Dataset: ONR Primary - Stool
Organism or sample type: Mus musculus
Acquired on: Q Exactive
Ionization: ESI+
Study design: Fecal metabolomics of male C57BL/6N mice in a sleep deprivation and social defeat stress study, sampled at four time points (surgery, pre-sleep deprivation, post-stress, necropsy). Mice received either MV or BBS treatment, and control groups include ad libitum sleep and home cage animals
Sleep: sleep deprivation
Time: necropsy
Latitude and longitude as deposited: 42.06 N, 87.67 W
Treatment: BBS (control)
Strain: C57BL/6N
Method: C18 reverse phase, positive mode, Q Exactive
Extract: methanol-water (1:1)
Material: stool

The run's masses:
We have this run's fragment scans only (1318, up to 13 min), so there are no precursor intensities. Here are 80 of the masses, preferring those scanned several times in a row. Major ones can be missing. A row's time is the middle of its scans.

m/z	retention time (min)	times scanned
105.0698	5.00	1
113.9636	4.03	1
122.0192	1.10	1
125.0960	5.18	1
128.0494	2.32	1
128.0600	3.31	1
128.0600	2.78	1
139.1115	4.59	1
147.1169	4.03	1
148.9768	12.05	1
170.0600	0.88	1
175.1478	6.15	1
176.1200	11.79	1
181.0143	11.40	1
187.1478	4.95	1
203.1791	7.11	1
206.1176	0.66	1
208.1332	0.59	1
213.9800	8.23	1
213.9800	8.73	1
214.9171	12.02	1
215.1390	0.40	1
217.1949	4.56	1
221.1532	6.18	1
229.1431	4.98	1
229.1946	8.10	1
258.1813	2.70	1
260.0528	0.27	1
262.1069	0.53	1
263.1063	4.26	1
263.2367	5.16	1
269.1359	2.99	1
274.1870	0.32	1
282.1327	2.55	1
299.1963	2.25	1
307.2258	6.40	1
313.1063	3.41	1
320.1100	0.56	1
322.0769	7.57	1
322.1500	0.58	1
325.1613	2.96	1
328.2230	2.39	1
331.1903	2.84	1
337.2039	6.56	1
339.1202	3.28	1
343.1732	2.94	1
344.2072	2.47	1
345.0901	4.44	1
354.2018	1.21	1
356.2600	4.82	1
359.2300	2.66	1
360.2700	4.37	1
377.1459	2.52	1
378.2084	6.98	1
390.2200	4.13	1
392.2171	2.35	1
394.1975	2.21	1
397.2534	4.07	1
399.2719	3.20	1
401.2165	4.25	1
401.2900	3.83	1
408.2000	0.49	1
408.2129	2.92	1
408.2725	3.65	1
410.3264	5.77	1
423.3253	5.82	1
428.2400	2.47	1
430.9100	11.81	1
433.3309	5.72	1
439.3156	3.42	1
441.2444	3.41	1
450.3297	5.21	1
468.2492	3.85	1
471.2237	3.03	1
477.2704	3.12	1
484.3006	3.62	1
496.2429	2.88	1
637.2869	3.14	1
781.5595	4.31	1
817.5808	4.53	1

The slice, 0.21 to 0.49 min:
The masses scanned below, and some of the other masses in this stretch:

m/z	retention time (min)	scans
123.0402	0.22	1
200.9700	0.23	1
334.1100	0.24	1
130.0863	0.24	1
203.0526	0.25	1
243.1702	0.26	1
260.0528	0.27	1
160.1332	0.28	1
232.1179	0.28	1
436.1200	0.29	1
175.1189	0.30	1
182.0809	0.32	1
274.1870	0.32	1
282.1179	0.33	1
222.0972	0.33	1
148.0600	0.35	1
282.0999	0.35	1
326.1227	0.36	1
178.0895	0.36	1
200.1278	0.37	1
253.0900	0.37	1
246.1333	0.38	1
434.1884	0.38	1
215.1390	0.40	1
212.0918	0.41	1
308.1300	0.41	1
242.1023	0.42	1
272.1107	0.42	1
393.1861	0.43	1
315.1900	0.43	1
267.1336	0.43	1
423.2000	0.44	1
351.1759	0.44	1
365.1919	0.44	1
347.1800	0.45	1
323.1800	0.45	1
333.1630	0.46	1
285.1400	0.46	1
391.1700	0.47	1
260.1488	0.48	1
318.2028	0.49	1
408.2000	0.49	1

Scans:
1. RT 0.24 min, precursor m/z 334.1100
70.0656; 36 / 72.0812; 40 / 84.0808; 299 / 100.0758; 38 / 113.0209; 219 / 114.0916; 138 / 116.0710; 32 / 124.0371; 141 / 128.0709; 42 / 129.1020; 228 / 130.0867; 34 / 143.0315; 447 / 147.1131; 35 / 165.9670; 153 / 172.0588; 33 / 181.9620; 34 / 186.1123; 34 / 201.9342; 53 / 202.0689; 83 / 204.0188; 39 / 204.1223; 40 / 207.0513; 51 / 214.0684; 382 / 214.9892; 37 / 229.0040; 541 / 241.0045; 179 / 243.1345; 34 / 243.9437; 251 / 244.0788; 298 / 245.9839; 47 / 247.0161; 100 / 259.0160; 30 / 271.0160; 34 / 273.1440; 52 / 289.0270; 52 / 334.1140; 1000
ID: Precursor loses C5H8O4 to 202.0689. Low-mass fragments fit 130.0867 C6H12NO2+, 129.1020 C6H13N2O+, 128.0709 C6H10NO2+, 116.0710 C5H10NO2+, 114.0916 C6H12NO+, 100.0758 C5H10NO+, 84.0808 C5H10N+, 72.0812 C4H10N+, 70.0656 C4H8N+. Formula: undetermined. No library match.

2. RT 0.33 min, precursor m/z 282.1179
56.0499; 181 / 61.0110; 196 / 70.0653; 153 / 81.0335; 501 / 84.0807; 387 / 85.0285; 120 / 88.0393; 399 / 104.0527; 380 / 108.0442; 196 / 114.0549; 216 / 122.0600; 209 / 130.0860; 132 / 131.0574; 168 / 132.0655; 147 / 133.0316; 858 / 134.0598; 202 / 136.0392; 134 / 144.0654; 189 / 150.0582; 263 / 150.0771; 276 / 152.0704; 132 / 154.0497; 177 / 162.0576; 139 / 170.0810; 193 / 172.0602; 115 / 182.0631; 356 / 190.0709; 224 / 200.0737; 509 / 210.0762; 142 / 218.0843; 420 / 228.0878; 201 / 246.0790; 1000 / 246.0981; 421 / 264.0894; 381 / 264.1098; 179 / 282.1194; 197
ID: Best ion formula, uncertain: C11H16N5O4+. This scan alone may not settle the call. (p = 0.66).
Annotated peaks: 56.0499 C3H6N+; 70.0653 C4H8N+; 81.0335 C5H5O+; 84.0807 C5H10N+; 85.0285 C4H5O2+; 88.0393 C3H6NO2+; 108.0442 C6H6NO+; 114.0549 C5H8NO2+; 122.0600 C7H8NO+; 130.0860 C6H12NO2+; 132.0655 C5H10NO3+; 134.0598 C8H8NO+; 136.0392 C7H6NO2+; 144.0654 C6H10NO3+; 150.0771 C6H8N5+; 152.0704 C8H10NO2+; 154.0497 C7H8NO3+; 170.0810 C8H12NO3+; 172.0602 C7H10NO4+; 228.0878 C11H10N5O+ loss of 3 H2O; 246.0981 C11H12N5O2+ loss of 2 H2O; 264.1098 C11H14N5O3+ loss of H2O; 282.1194 C11H16N5O4+ precursor

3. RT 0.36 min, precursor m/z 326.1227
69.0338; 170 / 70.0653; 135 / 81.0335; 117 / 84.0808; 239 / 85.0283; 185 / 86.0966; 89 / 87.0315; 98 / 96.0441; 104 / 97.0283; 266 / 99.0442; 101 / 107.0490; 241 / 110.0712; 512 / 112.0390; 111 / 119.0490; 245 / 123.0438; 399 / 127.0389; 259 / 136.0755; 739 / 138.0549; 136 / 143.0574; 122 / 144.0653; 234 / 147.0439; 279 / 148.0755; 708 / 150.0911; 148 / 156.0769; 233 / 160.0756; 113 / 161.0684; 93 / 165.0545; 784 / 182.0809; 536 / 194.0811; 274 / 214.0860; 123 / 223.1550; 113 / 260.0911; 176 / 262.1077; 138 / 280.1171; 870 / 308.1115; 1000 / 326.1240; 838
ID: Tentatively N-Fructosyl tyrosine, O=C(O)C(Cc1ccc(O)cc1)NCC1(O)OC(CO)C(O)C1O or a related isomer (C15H21NO8, [M+H-H2O]+). (p = 0.58).
Annotated peaks: 69.0338 C4H5O+; 70.0653 C4H8N+; 81.0335 C5H5O+; 84.0808 C5H10N+; 85.0283 C4H5O2+; 86.0966 C5H12N+; 96.0441 C5H6NO+; 97.0283 C5H5O2+; 99.0442 C5H7O2+; 107.0490 C7H7O+; 112.0390 C5H6NO2+; 119.0490 C8H7O+; 123.0438 C7H7O2+; 127.0389 C6H7O3+; 136.0755 C8H10NO+; 138.0549 C7H8NO2+; 144.0653 C6H10NO3+; 147.0439 C9H7O2+; 148.0755 C9H10NO+; 150.0911 C9H12NO+; 160.0756 C10H10NO+; 165.0545 C9H9O3+; 182.0809 C9H12NO3+; 194.0811 C10H12NO3+; 214.0860 C13H12NO2+; 260.0911 C14H14NO4+; 262.1077 C14H16NO4+ loss of CH2O2 + H2O; 280.1171 C14H18NO5+ loss of CH2O2; 308.1115 C15H18NO6+ loss of H2O; 326.1240 C15H20NO7+ precursor
Candidates for C15H21NO8 [M+H-H2O]+, with the chance of each: N-Fructosyl tyrosine, O=C(O)C(Cc1ccc(O)cc1)NCC1(O)OC(CO)C(O)C1O, p=24%; O=C(O)C(Cc1ccc(O)cc1)NCC(=O)C(O)C(O)C(O)CO, p=11%; O=C(O)C(Cc1ccc(O)cc1)NC1(CO)OC(CO)C(O)C1O, p=8%; N-(1-deoxy-fructopyranos-1-yl)-tyrosine betaine, O=C(O)C(Cc1ccc(O)cc1)NCC1(O)OCC(O)C(O)C1O, p=6%; something else, p=51%

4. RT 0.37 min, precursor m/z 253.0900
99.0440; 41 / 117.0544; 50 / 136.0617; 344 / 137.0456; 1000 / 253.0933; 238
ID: C10H13N4O4+; most likely C10H12N4O4 as [M+H]+. No structure assigned. (p = 0.75).
Annotated peaks: 99.0440 C5H7O2+; 117.0544 C5H9O3+; 137.0456 C5H5N4O+; 253.0933 C10H13N4O4+ precursor
Candidates for C10H12N4O4 [M+H]+, with the chance of each: Deoxyinosine, O=c1[nH]cnc2c1ncn2C1CC(O)C(CO)O1, p=20%; O=c1[nH]cnc2c1ncn2C1OC(CO)CC1O, p=3%; something else, p=77%

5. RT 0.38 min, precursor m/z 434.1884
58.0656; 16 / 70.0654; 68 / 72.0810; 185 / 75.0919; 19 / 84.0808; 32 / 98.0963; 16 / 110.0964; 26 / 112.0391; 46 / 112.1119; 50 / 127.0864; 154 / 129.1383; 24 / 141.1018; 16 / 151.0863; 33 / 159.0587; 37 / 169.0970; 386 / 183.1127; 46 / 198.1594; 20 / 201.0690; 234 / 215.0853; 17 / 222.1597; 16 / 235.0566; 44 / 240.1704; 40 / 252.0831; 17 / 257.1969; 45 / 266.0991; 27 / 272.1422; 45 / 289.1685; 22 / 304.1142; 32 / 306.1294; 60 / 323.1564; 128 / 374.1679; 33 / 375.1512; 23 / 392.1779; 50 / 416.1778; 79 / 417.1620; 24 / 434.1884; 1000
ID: C17H32N5O4S2+; most likely C17H31N5O4S2 as [M+H]+. No structure assigned. (p = 0.87).
Annotated peaks: 58.0656 C3H8N+; 70.0654 C4H8N+; 72.0810 C4H10N+; 75.0919 C3H11N2+; 84.0808 C5H10N+; 98.0963 C6H12N+; 110.0964 C7H12N+; 112.0391 C5H6NO2+; 112.1119 C7H14N+; 127.0864 C6H11N2O+; 129.1383 C7H17N2+; 141.1018 C7H13N2O+; 151.0863 C8H11N2O+; 159.0587 C6H11N2OS+; 169.0970 C8H13N2O2+; 183.1127 C9H15N2O2+; 198.1594 C10H20N3O+; 222.1597 C12H20N3O+; 240.1704 C12H22N3O2+; 257.1969 C12H25N4O2+; 266.0991 C9H20N3O2S2+; 272.1422 C12H22N3O2S+; 289.1685 C12H25N4O2S+; 304.1142 C12H22N3O2S2+; 306.1294 C12H24N3O2S2+; 323.1564 C12H27N4O2S2+; 374.1679 C15H28N5O2S2+ loss of C2H4O2; 375.1512 C15H27N4O3S2+ loss of C2H5NO; 392.1779 C15H30N5O3S2+ loss of C2H2O; 416.1778 C17H30N5O3S2+ loss of H2O; 417.1620 C17H29N4O4S2+ loss of NH3; 434.1884 C17H32N5O4S2+ precursor

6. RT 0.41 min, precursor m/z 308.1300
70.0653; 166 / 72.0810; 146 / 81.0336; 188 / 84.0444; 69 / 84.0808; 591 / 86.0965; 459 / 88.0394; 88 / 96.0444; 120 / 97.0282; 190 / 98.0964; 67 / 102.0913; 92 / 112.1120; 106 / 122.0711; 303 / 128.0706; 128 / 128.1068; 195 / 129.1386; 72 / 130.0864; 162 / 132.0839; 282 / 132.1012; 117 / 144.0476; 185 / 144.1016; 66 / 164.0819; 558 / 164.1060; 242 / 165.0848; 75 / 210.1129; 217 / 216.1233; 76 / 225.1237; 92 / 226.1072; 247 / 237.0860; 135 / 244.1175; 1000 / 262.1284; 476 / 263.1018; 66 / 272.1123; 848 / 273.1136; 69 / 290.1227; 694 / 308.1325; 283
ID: Low-mass fragments fit 144.1016 C7H14NO2+, 130.0864 C6H12NO2+, 128.1068 C7H14NO+, 128.0706 C6H10NO2+, 112.1120 C7H14N+, 102.0913 C5H12NO+, 98.0964 C6H12N+, 97.0282 C5H5O2+, 96.0444 C5H6NO+, 88.0394 C3H6NO2+, 86.0965 C5H12N+, 84.0808 C5H10N+, 84.0444 C4H6NO+, 81.0336 C5H5O+, 72.0810 C4H10N+, 70.0653 C4H8N+. Formula: undetermined. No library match.

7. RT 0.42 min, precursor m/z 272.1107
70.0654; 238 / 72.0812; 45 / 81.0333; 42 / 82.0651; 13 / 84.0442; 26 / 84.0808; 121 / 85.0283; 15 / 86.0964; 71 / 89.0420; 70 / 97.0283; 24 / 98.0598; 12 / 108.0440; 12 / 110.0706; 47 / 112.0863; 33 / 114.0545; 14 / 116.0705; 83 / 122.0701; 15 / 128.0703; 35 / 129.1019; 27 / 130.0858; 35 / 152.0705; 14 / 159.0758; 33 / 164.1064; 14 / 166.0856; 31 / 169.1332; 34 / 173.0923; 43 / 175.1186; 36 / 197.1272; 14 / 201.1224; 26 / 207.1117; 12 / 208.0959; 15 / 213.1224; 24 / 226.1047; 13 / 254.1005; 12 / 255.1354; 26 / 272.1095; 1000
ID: Best ion formula, uncertain: C10H19NNaO6+. Another ion of the same compound would help confirm this. (p = 0.80).
Annotated peaks: 70.0654 C4H8N+; 72.0812 C4H10N+; 81.0333 C5H5O+; 82.0651 C5H8N+; 84.0442 C4H6NO+; 84.0808 C5H10N+; 85.0283 C4H5O2+; 86.0964 C5H12N+; 97.0283 C5H5O2+; 98.0598 C5H8NO+; 108.0440 C6H6NO+; 114.0545 C5H8NO2+; 116.0705 C5H10NO2+; 128.0703 C6H10NO2+; 130.0858 C6H12NO2+; 152.0705 C8H10NO2+; 166.0856 C9H12NO2+; 226.1047 C9H17NNaO4+ loss of CH2O2; 254.1005 C10H17NNaO5+ loss of H2O; 272.1095 C10H19NNaO6+ precursor

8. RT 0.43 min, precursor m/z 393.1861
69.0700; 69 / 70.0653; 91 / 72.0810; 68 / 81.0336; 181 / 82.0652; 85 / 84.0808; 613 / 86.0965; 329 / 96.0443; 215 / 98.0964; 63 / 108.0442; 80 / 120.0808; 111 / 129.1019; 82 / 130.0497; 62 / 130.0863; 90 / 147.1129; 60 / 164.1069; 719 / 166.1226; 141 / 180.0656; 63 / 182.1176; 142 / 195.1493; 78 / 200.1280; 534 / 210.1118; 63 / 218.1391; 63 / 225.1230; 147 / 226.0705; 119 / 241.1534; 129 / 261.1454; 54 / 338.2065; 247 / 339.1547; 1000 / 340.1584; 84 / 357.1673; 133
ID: C16H29N2O9+; most likely C16H28N2O9 as [M+H]+. No structure assigned. (p = 0.74).
Annotated peaks: 69.0700 C5H9+; 70.0653 C4H8N+; 72.0810 C4H10N+; 81.0336 C5H5O+; 82.0652 C5H8N+; 84.0808 C5H10N+; 86.0965 C5H12N+; 96.0443 C5H6NO+; 98.0964 C6H12N+; 108.0442 C6H6NO+; 120.0808 C8H10N+; 129.1019 C6H13N2O+; 130.0497 C5H8NO3+; 130.0863 C6H12NO2+; 147.1129 C6H15N2O2+; 164.1069 C10H14NO+; 166.1226 C10H16NO+; 180.0656 C9H10NO3+; 182.1176 C10H16NO2+; 195.1493 C11H19N2O+; 200.1280 C10H18NO3+; 210.1118 C11H16NO3+; 218.1391 C10H20NO4+; 225.1230 C11H17N2O3+; 261.1454 C11H21N2O5+; 339.1547 C16H23N2O6+ loss of 3 H2O

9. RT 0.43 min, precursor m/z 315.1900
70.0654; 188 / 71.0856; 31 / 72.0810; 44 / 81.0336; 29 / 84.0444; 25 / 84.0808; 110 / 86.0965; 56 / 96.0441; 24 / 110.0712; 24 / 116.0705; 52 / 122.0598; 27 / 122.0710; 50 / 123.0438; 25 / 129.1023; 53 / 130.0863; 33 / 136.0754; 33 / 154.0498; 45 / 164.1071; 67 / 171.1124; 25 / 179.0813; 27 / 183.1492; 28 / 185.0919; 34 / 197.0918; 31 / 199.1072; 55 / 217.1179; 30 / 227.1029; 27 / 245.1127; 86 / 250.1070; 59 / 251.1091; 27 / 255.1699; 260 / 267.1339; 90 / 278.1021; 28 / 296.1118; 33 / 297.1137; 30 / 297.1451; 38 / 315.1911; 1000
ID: Precursor loses C2H4O2 to 255.1699, C5H8O4 to 183.1492. Low-mass fragments fit 164.1071 C10H14NO+, 154.0498 C7H8NO3+, 136.0754 C8H10NO+, 130.0863 C6H12NO2+, 129.1023 C6H13N2O+, 123.0438 C7H7O2+, 122.0710 C6H8N3+, 122.0598 C7H8NO+, 116.0705 C5H10NO2+, 110.0712 C5H8N3+, 96.0441 C5H6NO+, 86.0965 C5H12N+, 84.0808 C5H10N+, 84.0444 C4H6NO+, 81.0336 C5H5O+, 72.0810 C4H10N+, 71.0856 C5H11+, 70.0654 C4H8N+. Ranked ion formulas (unconfirmed): C15H27N2O5+, score 0.14. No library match.

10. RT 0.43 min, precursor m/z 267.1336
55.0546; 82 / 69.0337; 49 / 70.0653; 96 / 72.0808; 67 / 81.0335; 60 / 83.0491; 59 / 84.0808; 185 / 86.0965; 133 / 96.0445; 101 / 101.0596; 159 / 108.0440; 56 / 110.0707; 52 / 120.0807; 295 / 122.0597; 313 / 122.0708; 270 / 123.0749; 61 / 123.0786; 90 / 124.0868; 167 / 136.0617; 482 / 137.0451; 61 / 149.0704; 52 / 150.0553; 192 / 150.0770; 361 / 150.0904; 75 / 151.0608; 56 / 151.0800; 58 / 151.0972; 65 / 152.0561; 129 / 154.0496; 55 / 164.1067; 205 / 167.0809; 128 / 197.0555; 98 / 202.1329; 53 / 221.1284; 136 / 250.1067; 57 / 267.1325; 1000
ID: C13H19N2O4+; most likely C13H18N2O4 as [M+H]+. No structure assigned. This scan alone may not settle the call. (p = 0.76).
Annotated peaks: 55.0546 C4H7+; 69.0337 C4H5O+; 70.0653 C4H8N+; 72.0808 C4H10N+; 81.0335 C5H5O+; 83.0491 C5H7O+; 84.0808 C5H10N+; 86.0965 C5H12N+; 96.0445 C5H6NO+; 101.0596 C5H9O2+; 108.0440 C6H6NO+; 120.0807 C8H10N+; 122.0597 C7H8NO+; 149.0704 C8H9N2O+; 150.0553 C8H8NO2+; 150.0904 C9H12NO+; 151.0972 C6H15O4+; 154.0496 C7H8NO3+; 164.1067 C10H14NO+; 167.0809 C8H11N2O2+; 197.0555 C8H9N2O4+ loss of C5H10; 221.1284 C12H17N2O2+ loss of CH2O2; 250.1067 C13H16NO4+ loss of NH3; 267.1325 C13H19N2O4+ precursor

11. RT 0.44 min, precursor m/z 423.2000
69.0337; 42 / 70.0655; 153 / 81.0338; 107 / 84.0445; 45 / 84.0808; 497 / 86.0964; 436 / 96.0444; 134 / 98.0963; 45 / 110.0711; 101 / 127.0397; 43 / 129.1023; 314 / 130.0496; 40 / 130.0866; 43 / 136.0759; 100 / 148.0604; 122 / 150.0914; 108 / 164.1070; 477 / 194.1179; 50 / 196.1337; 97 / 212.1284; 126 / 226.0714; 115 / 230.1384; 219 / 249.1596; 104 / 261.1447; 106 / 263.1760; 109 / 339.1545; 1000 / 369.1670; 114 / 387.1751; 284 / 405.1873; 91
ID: Low-mass fragments fit 164.1070 C10H14NO+, 150.0914 C9H12NO+, 148.0604 C5H10NO4+, 136.0759 C8H10NO+, 129.1023 C6H13N2O+, 110.0711 C5H8N3+, 96.0444 C5H6NO+, 86.0964 C5H12N+, 84.0808 C5H10N+, 81.0338 C5H5O+, 70.0655 C4H8N+. Formula: undetermined. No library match.

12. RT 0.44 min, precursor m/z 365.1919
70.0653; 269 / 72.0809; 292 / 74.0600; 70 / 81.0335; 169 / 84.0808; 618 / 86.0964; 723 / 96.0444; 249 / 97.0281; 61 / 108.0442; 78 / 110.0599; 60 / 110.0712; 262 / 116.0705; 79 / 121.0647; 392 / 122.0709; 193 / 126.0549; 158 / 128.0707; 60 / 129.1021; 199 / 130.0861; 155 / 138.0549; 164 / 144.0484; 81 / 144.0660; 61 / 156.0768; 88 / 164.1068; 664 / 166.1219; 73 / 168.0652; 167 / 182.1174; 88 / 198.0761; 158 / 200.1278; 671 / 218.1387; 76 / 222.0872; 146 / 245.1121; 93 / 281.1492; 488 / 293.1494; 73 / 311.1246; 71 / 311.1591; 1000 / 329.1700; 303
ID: Best ion formula, uncertain: C15H29N2O8+. (p = 0.50).
Annotated peaks: 70.0653 C4H8N+; 72.0809 C4H10N+; 74.0600 C3H8NO+; 81.0335 C5H5O+; 84.0808 C5H10N+; 86.0964 C5H12N+; 96.0444 C5H6NO+; 97.0281 C5H5O2+; 108.0442 C6H6NO+; 110.0599 C6H8NO+; 116.0705 C5H10NO2+; 121.0647 C8H9O+; 126.0549 C6H8NO2+; 128.0707 C6H10NO2+; 129.1021 C6H13N2O+; 130.0861 C6H12NO2+; 138.0549 C7H8NO2+; 144.0660 C6H10NO3+; 164.1068 C10H14NO+; 166.1219 C10H16NO+; 168.0652 C8H10NO3+; 182.1174 C10H16NO2+; 198.0761 C9H12NO4+; 200.1278 C10H18NO3+; 218.1387 C10H20NO4+; 245.1121 C10H17N2O5+; 281.1492 C14H21N2O4+; 293.1494 C15H21N2O4+; 311.1591 C15H23N2O5+ loss of 3 H2O; 329.1700 C15H25N2O6+ loss of 2 H2O

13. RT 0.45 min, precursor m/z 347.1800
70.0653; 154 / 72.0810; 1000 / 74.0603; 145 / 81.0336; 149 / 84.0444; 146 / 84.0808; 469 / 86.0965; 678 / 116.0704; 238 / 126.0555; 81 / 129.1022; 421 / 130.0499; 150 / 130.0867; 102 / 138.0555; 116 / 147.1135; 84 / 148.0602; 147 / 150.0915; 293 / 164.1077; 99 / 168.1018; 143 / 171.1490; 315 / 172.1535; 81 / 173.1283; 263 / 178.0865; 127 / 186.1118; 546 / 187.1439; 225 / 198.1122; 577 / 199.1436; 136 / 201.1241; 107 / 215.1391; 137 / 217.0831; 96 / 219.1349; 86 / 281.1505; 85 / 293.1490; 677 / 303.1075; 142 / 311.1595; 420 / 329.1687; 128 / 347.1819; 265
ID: Best ion formula, uncertain: C15H27N2O7+. This scan alone may not settle the call. (p = 0.71).
Annotated peaks: 70.0653 C4H8N+; 72.0810 C4H10N+; 74.0603 C3H8NO+; 81.0336 C5H5O+; 84.0444 C4H6NO+; 84.0808 C5H10N+; 86.0965 C5H12N+; 116.0704 C5H10NO2+; 126.0555 C6H8NO2+; 129.1022 C6H13N2O+; 130.0499 C5H8NO3+; 130.0867 C6H12NO2+; 138.0555 C7H8NO2+; 147.1135 C6H15N2O2+; 148.0602 C5H10NO4+; 150.0915 C9H12NO+; 164.1077 C10H14NO+; 168.1018 C9H14NO2+; 171.1490 C9H19N2O+; 173.1283 C8H17N2O2+; 178.0865 C10H12NO2+; 186.1118 C9H16NO3+; 187.1439 C9H19N2O2+; 198.1122 C10H16NO3+; 199.1436 C10H19N2O2+; 201.1241 C9H17N2O3+; 215.1391 C10H19N2O3+; 281.1505 C14H21N2O4+; 293.1490 C15H21N2O4+ loss of 3 H2O; 311.1595 C15H23N2O5+ loss of 2 H2O; 347.1819 C15H27N2O7+ precursor

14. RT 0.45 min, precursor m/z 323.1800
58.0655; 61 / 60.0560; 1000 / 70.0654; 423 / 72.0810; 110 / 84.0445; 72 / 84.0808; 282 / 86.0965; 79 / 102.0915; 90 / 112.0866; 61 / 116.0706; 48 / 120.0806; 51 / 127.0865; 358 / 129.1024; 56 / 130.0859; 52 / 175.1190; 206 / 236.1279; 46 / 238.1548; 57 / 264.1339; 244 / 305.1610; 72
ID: Low-mass fragments fit 130.0859 C6H12NO2+, 129.1024 C6H13N2O+, 127.0865 C6H11N2O+, 120.0806 C8H10N+, 112.0866 C5H10N3+, 102.0915 C5H12NO+, 86.0965 C5H12N+, 84.0808 C5H10N+, 84.0445 C4H6NO+, 72.0810 C4H10N+, 70.0654 C4H8N+, 58.0655 C3H8N+. Formula: undetermined. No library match.

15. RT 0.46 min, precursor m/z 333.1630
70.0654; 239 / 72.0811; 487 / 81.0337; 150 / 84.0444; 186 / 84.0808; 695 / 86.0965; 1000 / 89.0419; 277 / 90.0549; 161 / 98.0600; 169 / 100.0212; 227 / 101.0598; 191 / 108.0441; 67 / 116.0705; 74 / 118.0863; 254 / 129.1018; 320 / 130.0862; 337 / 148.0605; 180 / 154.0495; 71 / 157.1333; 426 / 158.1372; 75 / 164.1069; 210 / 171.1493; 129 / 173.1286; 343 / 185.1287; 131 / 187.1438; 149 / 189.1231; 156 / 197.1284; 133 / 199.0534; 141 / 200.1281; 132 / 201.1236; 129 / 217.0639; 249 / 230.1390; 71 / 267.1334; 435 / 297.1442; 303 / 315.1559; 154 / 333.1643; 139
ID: Ranked ion formulas (unconfirmed): C18H25N2O2S+, score 0.57. The first would be C18H24N2O2S as [M+H]+. If C18H25N2O2S+: assigned product ions: 199.0534 C8H11N2O2S+, 197.1284 C10H17N2O2+, 187.1438 C9H19N2O2+, 185.1287 C9H17N2O2+, 173.1286 C8H17N2O2+, 171.1493 C9H19N2O+, 164.1069 C10H14NO+, 157.1333 C8H17N2O+, 130.0862 C6H12NO2+, 129.1018 C6H13N2O+, 118.0863 C5H12NO2+, 116.0705 C5H10NO2+, 108.0441 C6H6NO+, 101.0598 C5H9O2+, 100.0212 C4H6NS+, 98.0600 C5H8NO+, 90.0549 C3H8NO2+, 89.0419 C4H9S+, 86.0965 C5H12N+, 84.0808 C5H10N+, 84.0444 C4H6NO+, 81.0337 C5H5O+, 72.0811 C4H10N+, 70.0654 C4H8N+. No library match.

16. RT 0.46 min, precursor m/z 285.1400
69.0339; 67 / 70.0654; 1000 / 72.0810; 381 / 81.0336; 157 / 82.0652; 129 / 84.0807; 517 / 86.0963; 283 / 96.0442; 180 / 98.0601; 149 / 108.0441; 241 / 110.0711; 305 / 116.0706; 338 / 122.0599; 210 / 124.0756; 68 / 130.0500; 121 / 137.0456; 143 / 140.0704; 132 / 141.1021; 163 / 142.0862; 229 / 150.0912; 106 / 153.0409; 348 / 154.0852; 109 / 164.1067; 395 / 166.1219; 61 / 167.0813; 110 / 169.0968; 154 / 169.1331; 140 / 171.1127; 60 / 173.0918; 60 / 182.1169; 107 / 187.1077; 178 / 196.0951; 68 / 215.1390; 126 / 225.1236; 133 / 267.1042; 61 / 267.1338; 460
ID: Low-mass fragments fit 173.0918 C7H13N2O3+, 141.1021 C7H13N2O+, 98.0601 C5H8NO+, 86.0963 C5H12N+, 84.0807 C5H10N+, 82.0652 C5H8N+, 81.0336 C5H5O+, 72.0810 C4H10N+, 70.0654 C4H8N+, 69.0339 C4H5O+. Formula: undetermined. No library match.

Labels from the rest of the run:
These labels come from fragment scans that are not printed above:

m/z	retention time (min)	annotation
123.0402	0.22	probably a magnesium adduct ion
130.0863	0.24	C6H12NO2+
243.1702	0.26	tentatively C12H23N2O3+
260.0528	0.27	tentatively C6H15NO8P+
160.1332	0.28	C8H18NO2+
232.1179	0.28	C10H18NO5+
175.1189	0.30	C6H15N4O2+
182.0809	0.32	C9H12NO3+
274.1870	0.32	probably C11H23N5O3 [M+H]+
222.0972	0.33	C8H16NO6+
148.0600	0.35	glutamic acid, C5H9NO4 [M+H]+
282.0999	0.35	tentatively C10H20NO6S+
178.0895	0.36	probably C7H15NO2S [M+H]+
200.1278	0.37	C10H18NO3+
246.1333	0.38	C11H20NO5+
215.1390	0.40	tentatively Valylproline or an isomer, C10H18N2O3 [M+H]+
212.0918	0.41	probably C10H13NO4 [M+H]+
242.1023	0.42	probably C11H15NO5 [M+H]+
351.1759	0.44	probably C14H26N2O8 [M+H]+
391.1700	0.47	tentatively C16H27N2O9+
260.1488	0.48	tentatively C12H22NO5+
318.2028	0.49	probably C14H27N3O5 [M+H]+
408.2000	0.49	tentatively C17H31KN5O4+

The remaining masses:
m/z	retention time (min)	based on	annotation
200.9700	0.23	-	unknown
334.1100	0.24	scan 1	unknown
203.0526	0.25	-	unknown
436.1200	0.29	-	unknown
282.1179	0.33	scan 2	tentatively C11H16N5O4+
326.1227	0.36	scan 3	tentatively N-Fructosyl tyrosine or an isomer, C15H21NO8 [M+H-H2O]+
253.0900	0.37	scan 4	probably C10H12N4O4 [M+H]+
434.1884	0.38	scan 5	probably C17H31N5O4S2 [M+H]+
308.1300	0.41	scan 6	unknown
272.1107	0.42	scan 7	tentatively C10H19NNaO6+
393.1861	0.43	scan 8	probably C16H28N2O9 [M+H]+
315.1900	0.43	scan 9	unknown
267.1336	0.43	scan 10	probably C13H18N2O4 [M+H]+
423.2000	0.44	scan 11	unknown
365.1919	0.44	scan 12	tentatively C15H29N2O8+
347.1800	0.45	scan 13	tentatively C15H27N2O7+
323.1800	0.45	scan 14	unknown
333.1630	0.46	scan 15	unknown
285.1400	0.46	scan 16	unknown